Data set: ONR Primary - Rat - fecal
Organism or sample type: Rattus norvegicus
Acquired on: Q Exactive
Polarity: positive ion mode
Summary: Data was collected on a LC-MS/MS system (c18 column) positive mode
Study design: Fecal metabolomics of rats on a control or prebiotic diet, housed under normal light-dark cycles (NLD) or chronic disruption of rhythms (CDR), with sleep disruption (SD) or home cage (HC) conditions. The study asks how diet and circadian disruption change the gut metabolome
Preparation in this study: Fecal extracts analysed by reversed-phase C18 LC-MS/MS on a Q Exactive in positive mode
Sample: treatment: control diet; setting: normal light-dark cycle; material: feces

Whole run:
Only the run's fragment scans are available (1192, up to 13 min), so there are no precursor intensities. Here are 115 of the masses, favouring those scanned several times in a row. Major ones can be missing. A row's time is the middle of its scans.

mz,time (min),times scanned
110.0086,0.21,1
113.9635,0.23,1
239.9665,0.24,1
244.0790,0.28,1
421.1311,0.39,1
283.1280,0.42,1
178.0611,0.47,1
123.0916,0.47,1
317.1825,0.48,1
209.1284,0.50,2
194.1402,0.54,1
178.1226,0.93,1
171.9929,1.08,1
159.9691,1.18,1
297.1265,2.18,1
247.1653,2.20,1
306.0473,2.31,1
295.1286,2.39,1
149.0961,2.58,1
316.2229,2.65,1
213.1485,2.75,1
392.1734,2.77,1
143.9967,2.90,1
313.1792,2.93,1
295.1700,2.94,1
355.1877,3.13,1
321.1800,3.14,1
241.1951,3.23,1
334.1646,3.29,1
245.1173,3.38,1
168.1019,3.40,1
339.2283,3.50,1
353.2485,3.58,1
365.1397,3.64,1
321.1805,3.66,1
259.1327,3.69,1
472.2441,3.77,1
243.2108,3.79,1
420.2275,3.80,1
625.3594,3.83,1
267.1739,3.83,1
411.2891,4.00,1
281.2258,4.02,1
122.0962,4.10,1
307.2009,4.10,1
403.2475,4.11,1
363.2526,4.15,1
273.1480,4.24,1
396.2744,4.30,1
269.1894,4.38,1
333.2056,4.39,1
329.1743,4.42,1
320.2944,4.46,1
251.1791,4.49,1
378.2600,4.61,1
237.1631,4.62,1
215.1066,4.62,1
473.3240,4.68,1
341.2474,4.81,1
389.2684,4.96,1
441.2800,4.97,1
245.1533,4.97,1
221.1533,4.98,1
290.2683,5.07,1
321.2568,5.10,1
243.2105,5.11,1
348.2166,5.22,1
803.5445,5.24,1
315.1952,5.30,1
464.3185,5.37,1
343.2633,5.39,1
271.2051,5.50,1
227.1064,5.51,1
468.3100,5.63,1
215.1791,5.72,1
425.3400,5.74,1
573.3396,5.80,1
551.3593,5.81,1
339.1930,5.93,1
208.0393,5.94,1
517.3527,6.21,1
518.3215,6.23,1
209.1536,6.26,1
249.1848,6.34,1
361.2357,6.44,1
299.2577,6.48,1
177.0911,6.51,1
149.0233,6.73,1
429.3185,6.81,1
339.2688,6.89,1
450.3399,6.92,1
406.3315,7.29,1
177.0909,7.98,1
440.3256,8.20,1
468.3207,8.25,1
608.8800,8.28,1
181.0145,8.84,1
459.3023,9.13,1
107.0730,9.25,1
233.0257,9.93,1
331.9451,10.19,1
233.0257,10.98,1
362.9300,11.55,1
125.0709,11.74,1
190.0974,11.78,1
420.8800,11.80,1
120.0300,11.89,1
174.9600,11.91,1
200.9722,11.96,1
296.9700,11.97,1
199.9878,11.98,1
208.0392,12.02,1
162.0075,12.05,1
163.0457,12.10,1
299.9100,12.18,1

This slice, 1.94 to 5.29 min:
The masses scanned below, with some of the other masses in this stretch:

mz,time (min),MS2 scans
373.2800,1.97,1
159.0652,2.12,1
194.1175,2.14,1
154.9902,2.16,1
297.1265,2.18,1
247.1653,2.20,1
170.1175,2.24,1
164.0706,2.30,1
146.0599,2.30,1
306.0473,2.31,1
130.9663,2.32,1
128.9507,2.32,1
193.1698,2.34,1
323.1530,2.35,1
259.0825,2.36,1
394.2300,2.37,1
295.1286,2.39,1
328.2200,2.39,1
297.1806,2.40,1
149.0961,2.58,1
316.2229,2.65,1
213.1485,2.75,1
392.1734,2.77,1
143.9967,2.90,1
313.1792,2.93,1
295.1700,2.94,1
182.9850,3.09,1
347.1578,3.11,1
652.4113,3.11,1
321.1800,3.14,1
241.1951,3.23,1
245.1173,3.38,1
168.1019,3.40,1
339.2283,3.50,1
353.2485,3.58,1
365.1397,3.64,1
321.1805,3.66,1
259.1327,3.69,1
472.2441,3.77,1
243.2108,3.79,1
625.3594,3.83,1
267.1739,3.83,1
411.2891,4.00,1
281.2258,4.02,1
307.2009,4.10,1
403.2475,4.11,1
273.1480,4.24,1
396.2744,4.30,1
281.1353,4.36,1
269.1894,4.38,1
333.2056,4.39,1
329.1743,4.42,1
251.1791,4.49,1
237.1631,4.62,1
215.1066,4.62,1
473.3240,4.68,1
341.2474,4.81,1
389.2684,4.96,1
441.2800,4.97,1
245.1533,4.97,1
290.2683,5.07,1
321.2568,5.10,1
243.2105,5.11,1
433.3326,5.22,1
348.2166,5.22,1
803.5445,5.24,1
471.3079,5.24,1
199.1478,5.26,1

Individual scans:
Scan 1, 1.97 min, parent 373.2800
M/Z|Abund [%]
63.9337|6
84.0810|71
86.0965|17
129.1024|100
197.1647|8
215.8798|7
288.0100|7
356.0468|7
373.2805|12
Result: Tentatively Leu-Lys-Leu, CC(C)CC(N)C(=O)NC(CCCCN)C(=O)NC(CC(C)C)C(=O)O or a related isomer (C18H36N4O4, [M+H]+). Class: Polypeptides.
Assigned peaks: m/z 84.0810 C5H10N+; m/z 86.0965 C5H12N+; m/z 129.1024 C6H13N2O+; m/z 197.1647 C11H21N2O+; m/z 373.2805 precursor

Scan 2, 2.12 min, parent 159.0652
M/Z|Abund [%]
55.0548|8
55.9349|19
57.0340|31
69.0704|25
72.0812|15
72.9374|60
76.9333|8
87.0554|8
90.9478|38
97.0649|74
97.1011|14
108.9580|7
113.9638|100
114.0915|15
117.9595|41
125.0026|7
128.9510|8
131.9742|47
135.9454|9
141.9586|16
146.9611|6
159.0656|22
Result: Ion formula probably C7H11O4+. The call may need more than this one scan.

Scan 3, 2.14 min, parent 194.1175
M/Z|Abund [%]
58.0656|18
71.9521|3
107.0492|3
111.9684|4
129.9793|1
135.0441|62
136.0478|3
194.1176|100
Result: Tentatively (4-carboxyphenyl)methyl-trimethylazanium, C[N+](C)(C)Cc1ccc(C(=O)O)cc1 or a related isomer (C11H16NO2, [M]+).
Ranked candidates for C11H16NO2 [M]+: (4-carboxyphenyl)methyl-trimethylazanium, C[N+](C)(C)Cc1ccc(C(=O)O)cc1, p=0.48; (3-carboxyphenyl)methyl-trimethylazanium, C[N+](C)(C)Cc1cccc(C(=O)O)c1, p=0.06; not listed, p=0.46
Assigned peaks: m/z 58.0656 C3H8N+; m/z 107.0492 C7H7O+; m/z 135.0441 C8H7O2+; m/z 194.1176 precursor

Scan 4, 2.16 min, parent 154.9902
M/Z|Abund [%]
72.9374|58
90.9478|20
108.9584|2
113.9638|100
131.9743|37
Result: Likely inorganic or metal-containing ion.

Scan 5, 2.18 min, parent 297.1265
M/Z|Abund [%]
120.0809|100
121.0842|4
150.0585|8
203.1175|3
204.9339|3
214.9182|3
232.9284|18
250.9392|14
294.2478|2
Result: Likely H-Phe-Met-OH, CSCCC(NC(=O)C(N)Cc1ccccc1)C(=O)O or a close isomer (C14H20N2O3S, [M+H]+). Class: Carboxylic acids and derivatives.
Assigned peaks: m/z 120.0809 C8H10N+; m/z 150.0585 C5H12NO2S+

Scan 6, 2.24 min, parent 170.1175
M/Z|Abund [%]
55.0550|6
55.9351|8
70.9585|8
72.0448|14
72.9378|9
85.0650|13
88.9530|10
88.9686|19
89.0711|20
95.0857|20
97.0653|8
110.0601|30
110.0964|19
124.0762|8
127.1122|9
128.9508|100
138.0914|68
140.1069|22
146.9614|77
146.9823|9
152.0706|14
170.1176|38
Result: C9H16NO2+; most likely C9H15NO2 as [M+H]+. No structure assigned.

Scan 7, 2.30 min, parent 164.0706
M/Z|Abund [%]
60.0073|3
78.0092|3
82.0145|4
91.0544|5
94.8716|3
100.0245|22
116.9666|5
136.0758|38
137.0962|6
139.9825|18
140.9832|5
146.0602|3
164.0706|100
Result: Ion formula probably C9H10NO2+. This scan alone may not settle the call.

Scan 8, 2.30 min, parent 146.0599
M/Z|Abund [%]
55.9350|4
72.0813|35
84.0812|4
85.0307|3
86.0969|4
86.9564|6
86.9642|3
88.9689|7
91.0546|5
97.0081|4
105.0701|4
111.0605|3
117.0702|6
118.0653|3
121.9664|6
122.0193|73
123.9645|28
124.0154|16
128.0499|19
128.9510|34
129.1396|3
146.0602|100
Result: Composition C9H8NO+; not identified further. This scan alone may not settle the call. Much of the strong signal is not assigned to this ion.

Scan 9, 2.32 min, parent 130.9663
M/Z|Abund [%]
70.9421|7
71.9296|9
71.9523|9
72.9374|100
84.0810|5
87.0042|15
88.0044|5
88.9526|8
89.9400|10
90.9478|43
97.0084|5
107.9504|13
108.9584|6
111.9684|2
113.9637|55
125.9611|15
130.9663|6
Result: Likely inorganic or metal-containing ion.

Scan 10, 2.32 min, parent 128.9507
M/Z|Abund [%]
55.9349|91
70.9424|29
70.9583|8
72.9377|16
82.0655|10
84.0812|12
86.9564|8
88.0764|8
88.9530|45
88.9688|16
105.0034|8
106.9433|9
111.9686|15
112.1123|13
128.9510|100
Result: Likely inorganic or metal-containing ion.

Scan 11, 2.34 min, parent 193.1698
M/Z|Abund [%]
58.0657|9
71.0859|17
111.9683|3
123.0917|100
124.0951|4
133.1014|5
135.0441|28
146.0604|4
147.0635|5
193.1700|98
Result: Ion formula probably C12H21N2+.
Assigned peaks: m/z 58.0657 C3H8N+; m/z 71.0859 C5H11+; m/z 123.0917 C7H11N2+; m/z 133.1014 C10H13+; m/z 193.1700 precursor

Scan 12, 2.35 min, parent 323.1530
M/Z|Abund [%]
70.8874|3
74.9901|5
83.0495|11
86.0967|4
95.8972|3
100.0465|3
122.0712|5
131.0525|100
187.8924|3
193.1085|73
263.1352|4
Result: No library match. Tentative formulas, best first: C15H23N4O2S+ 0.71. The first would be C15H22N4O2S as [M+H]+. If C15H23N4O2S+: peaks explained: 193.1085 C9H13N4O+, 131.0525 C6H11OS+, 122.0712 C6H8N3+, 83.0495 C5H7O+, 74.9901 C2H3OS+.

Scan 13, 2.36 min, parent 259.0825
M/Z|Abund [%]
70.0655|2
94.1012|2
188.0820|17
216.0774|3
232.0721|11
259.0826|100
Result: [M+H]+ of C12H10N4O3; best candidate, uncertain: 8-methoxy-7-methyl-1H-benzo[g]pteridine-2,4-dione, COc1cc2nc3[nH]c(=O)[nH]c(=O)c3nc2cc1C. Class: Pteridines and derivatives.
Ranked candidates for C12H10N4O3 [M+H]+: 8-methoxy-7-methyl-1H-benzo[g]pteridine-2,4-dione, COc1cc2nc3[nH]c(=O)[nH]c(=O)c3nc2cc1C, p=0.55; Cc1cc2[nH]c3nc(=O)[nH]c(=O)c-3nc2c(O)c1C (in silico), p=0.03; not listed, p=0.42
Assigned peaks: m/z 188.0820 C10H10N3O+; m/z 216.0774 C11H10N3O2+; m/z 232.0721 C11H10N3O3+; m/z 259.0826 precursor

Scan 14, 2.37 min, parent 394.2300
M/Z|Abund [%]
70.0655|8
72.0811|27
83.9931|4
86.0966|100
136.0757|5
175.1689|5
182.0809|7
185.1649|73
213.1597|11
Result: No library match. Formula: undetermined. Low-mass fragments fit 136.0757 C8H10NO+, 86.0966 C5H12N+, 72.0811 C4H10N+, 70.0655 C4H8N+.

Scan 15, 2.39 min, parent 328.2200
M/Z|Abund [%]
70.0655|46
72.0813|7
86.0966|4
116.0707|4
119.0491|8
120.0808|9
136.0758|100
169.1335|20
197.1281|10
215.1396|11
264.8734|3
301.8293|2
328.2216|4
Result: C16H30N3O4+; most likely C16H29N3O4 as [M+H]+. No structure assigned.
Ranked candidates for C16H29N3O4 [M+H]+: CCC(C)C(NC(=O)C1CCCN1C(=O)C(N)C(C)C)C(=O)O, p=0.05; Diprotin B, CC(C)CC(NC(=O)C1CCCN1C(=O)C(N)C(C)C)C(=O)O, p=0.05; Ile-Pro-Val, CCC(C)C(N)C(=O)N1CCCC1C(=O)NC(C(=O)O)C(C)C, p=0.05; not listed, p=0.85
Assigned peaks: m/z 70.0655 C4H8N+; m/z 72.0813 C4H10N+; m/z 119.0491 C8H7O+; m/z 120.0808 C8H10N+; m/z 136.0758 C8H10NO+; m/z 169.1335 C9H17N2O+; m/z 197.1281 C10H17N2O2+; m/z 215.1396 C10H19N2O3+; m/z 328.2216 precursor

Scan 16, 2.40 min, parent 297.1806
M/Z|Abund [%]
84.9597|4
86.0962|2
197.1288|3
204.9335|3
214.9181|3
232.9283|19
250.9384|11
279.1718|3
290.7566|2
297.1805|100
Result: Likely inorganic or metal-containing ion.

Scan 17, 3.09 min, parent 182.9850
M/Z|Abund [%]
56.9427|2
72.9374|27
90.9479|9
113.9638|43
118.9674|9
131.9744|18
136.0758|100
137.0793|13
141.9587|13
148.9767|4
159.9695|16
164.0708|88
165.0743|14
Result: Likely iron adduct ion: FeC5H7N2O2+. This scan alone may not settle the call.

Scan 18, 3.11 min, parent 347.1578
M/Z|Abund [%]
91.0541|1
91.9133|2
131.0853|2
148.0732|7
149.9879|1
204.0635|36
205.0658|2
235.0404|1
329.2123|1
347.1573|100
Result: Ion formula probably C16H24N2NaO5+. This scan alone may not settle the call.
Assigned peaks: m/z 131.0853 C10H11+; m/z 148.0732 C7H11NNaO+; m/z 204.0635 C9H11NNaO3+; m/z 347.1573 precursor

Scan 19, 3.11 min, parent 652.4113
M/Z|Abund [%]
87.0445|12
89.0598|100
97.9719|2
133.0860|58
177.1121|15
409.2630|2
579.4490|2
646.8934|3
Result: Likely HO-PEG14-OH, OCCOCCOCCOCCOCCOCCOCCOCCOCCOCCOCCOCCOCCOCCO (C28H58O15, [M+NH4]+). Class: Organooxygen compounds.
Ranked candidates for C28H58O15 [M+NH4]+: HO-PEG14-OH, OCCOCCOCCOCCOCCOCCOCCOCCOCCOCCOCCOCCOCCOCCO, p=0.86; not listed, p=0.14
Assigned peaks: m/z 87.0445 C4H7O2+; m/z 89.0598 C4H9O2+ (*CCOCCO); m/z 133.0860 C6H13O3+ (*CCOCCOCCO); m/z 177.1121 C8H17O4+ (*CCOCCOCCOCCO)

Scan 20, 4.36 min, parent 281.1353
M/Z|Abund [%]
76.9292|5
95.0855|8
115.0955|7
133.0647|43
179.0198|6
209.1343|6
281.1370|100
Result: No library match. Formula: undetermined. Low-mass fragments fit 95.0855 C7H11+.

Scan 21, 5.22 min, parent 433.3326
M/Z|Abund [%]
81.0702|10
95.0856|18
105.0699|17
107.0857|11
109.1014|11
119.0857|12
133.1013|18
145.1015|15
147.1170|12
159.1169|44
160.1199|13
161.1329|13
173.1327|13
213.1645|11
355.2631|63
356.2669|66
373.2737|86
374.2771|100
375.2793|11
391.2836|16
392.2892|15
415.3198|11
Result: Ion formula probably C27H45O4+. This ion alone may not settle the call.
Assigned peaks: m/z 81.0702 C6H9+; m/z 95.0856 C7H11+; m/z 105.0699 C8H9+; m/z 107.0857 C8H11+; m/z 109.1014 C8H13+; m/z 119.0857 C9H11+; m/z 133.1013 C10H13+; m/z 145.1015 C11H13+; m/z 147.1170 C11H15+; m/z 159.1169 C12H15+; m/z 161.1329 C12H17+; m/z 173.1327 C13H17+; m/z 213.1645 C16H21+; m/z 355.2631 C24H35O2+; m/z 373.2737 C24H37O3+; m/z 391.2836 C24H39O4+; m/z 415.3198 C27H43O3+

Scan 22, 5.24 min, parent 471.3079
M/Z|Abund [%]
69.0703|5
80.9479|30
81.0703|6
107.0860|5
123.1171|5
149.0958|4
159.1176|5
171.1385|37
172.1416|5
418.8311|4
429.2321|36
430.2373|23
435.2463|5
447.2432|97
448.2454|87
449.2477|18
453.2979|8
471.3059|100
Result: Composition C27H44NaO5+; not identified further. This scan alone may not settle the call. Much of the strong signal is not assigned to this ion.

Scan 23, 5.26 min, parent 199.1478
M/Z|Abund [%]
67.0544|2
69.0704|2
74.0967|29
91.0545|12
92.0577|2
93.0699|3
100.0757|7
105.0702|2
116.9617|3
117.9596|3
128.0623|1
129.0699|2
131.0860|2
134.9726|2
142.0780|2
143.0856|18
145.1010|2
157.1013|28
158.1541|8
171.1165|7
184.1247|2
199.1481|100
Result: Ion formula probably C15H19+. Possibly formed in the source.
Assigned peaks: m/z 67.0544 C5H7+; m/z 69.0704 C5H9+; m/z 91.0545 C7H7+; m/z 93.0699 C7H9+; m/z 105.0702 C8H9+; m/z 129.0699 C10H9+; m/z 131.0860 C10H11+; m/z 143.0856 C11H11+; m/z 145.1010 C11H13+; m/z 157.1013 C12H13+; m/z 171.1165 C13H15+; m/z 199.1481 precursor

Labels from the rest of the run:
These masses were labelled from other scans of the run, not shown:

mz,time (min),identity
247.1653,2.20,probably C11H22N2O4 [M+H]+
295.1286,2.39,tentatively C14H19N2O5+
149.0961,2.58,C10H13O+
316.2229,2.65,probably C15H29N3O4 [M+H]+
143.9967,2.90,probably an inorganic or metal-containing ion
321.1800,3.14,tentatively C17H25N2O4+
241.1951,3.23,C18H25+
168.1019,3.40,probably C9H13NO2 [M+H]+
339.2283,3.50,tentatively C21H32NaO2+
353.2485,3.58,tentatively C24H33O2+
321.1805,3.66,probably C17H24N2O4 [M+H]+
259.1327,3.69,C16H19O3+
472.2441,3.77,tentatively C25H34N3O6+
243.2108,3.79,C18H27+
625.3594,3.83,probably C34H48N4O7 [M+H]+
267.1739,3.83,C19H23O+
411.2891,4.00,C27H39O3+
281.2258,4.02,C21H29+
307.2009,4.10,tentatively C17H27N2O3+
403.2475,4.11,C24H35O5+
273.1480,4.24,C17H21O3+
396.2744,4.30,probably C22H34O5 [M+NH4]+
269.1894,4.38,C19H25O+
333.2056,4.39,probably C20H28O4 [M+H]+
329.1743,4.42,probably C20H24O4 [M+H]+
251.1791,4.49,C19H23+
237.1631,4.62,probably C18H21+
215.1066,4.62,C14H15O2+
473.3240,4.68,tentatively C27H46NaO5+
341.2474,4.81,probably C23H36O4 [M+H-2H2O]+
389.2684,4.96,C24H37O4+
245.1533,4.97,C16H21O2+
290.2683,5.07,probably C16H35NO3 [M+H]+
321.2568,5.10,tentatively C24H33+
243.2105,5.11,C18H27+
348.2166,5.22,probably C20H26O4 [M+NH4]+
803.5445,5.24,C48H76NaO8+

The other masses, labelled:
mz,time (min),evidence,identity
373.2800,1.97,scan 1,"tentatively Leu-Lys-Leu or an isomer, C18H36N4O4 [M+H]+"
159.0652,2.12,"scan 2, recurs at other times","tentatively C7H11O4+ (perhaps background, or a peak's tail)"
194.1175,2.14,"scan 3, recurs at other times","tentatively (4-carboxyphenyl)methyl-trimethylazanium or an isomer, C11H16NO2 [M]+, usually a lab contaminant (perhaps background, or a peak's tail)"
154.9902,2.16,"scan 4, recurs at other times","probably an inorganic or metal-containing ion (perhaps background, or a peak's tail)"
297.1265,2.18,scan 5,"likely H-Phe-Met-OH or an isomer, C14H20N2O3S [M+H]+"
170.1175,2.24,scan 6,probably C9H15NO2 [M+H]+
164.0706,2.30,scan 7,tentatively C9H10NO2+
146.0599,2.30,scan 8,probably C9H8NO+ (the spectrum may be mixed)
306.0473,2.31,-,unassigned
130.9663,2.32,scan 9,probably an inorganic or metal-containing ion
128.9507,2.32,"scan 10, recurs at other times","probably an inorganic or metal-containing ion (perhaps background, or a peak's tail)"
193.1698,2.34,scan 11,tentatively C12H21N2+
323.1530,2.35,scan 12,unassigned
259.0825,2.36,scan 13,"tentatively 8-methoxy-7-methyl-1H-benzo[g]pteridine-2,4-dione, C12H10N4O3 [M+H]+"
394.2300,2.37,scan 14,unassigned
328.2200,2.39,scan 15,probably C16H29N3O4 [M+H]+
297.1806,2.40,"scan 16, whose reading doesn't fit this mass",unassigned
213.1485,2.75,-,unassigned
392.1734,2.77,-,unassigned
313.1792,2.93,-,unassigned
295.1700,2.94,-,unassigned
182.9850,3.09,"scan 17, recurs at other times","probably an iron adduct ion (perhaps background, or a peak's tail)"
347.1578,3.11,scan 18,tentatively C16H24N2NaO5+
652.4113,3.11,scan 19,"likely HO-PEG14-OH, C28H58O15 [M+NH4]+, usually a lab contaminant"
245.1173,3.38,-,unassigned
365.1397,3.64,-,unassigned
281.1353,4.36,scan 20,unassigned
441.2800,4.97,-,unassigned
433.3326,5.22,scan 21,tentatively C27H45O4+
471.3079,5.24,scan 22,probably C27H44NaO5+ (the spectrum may be mixed)
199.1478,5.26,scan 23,tentatively C15H19+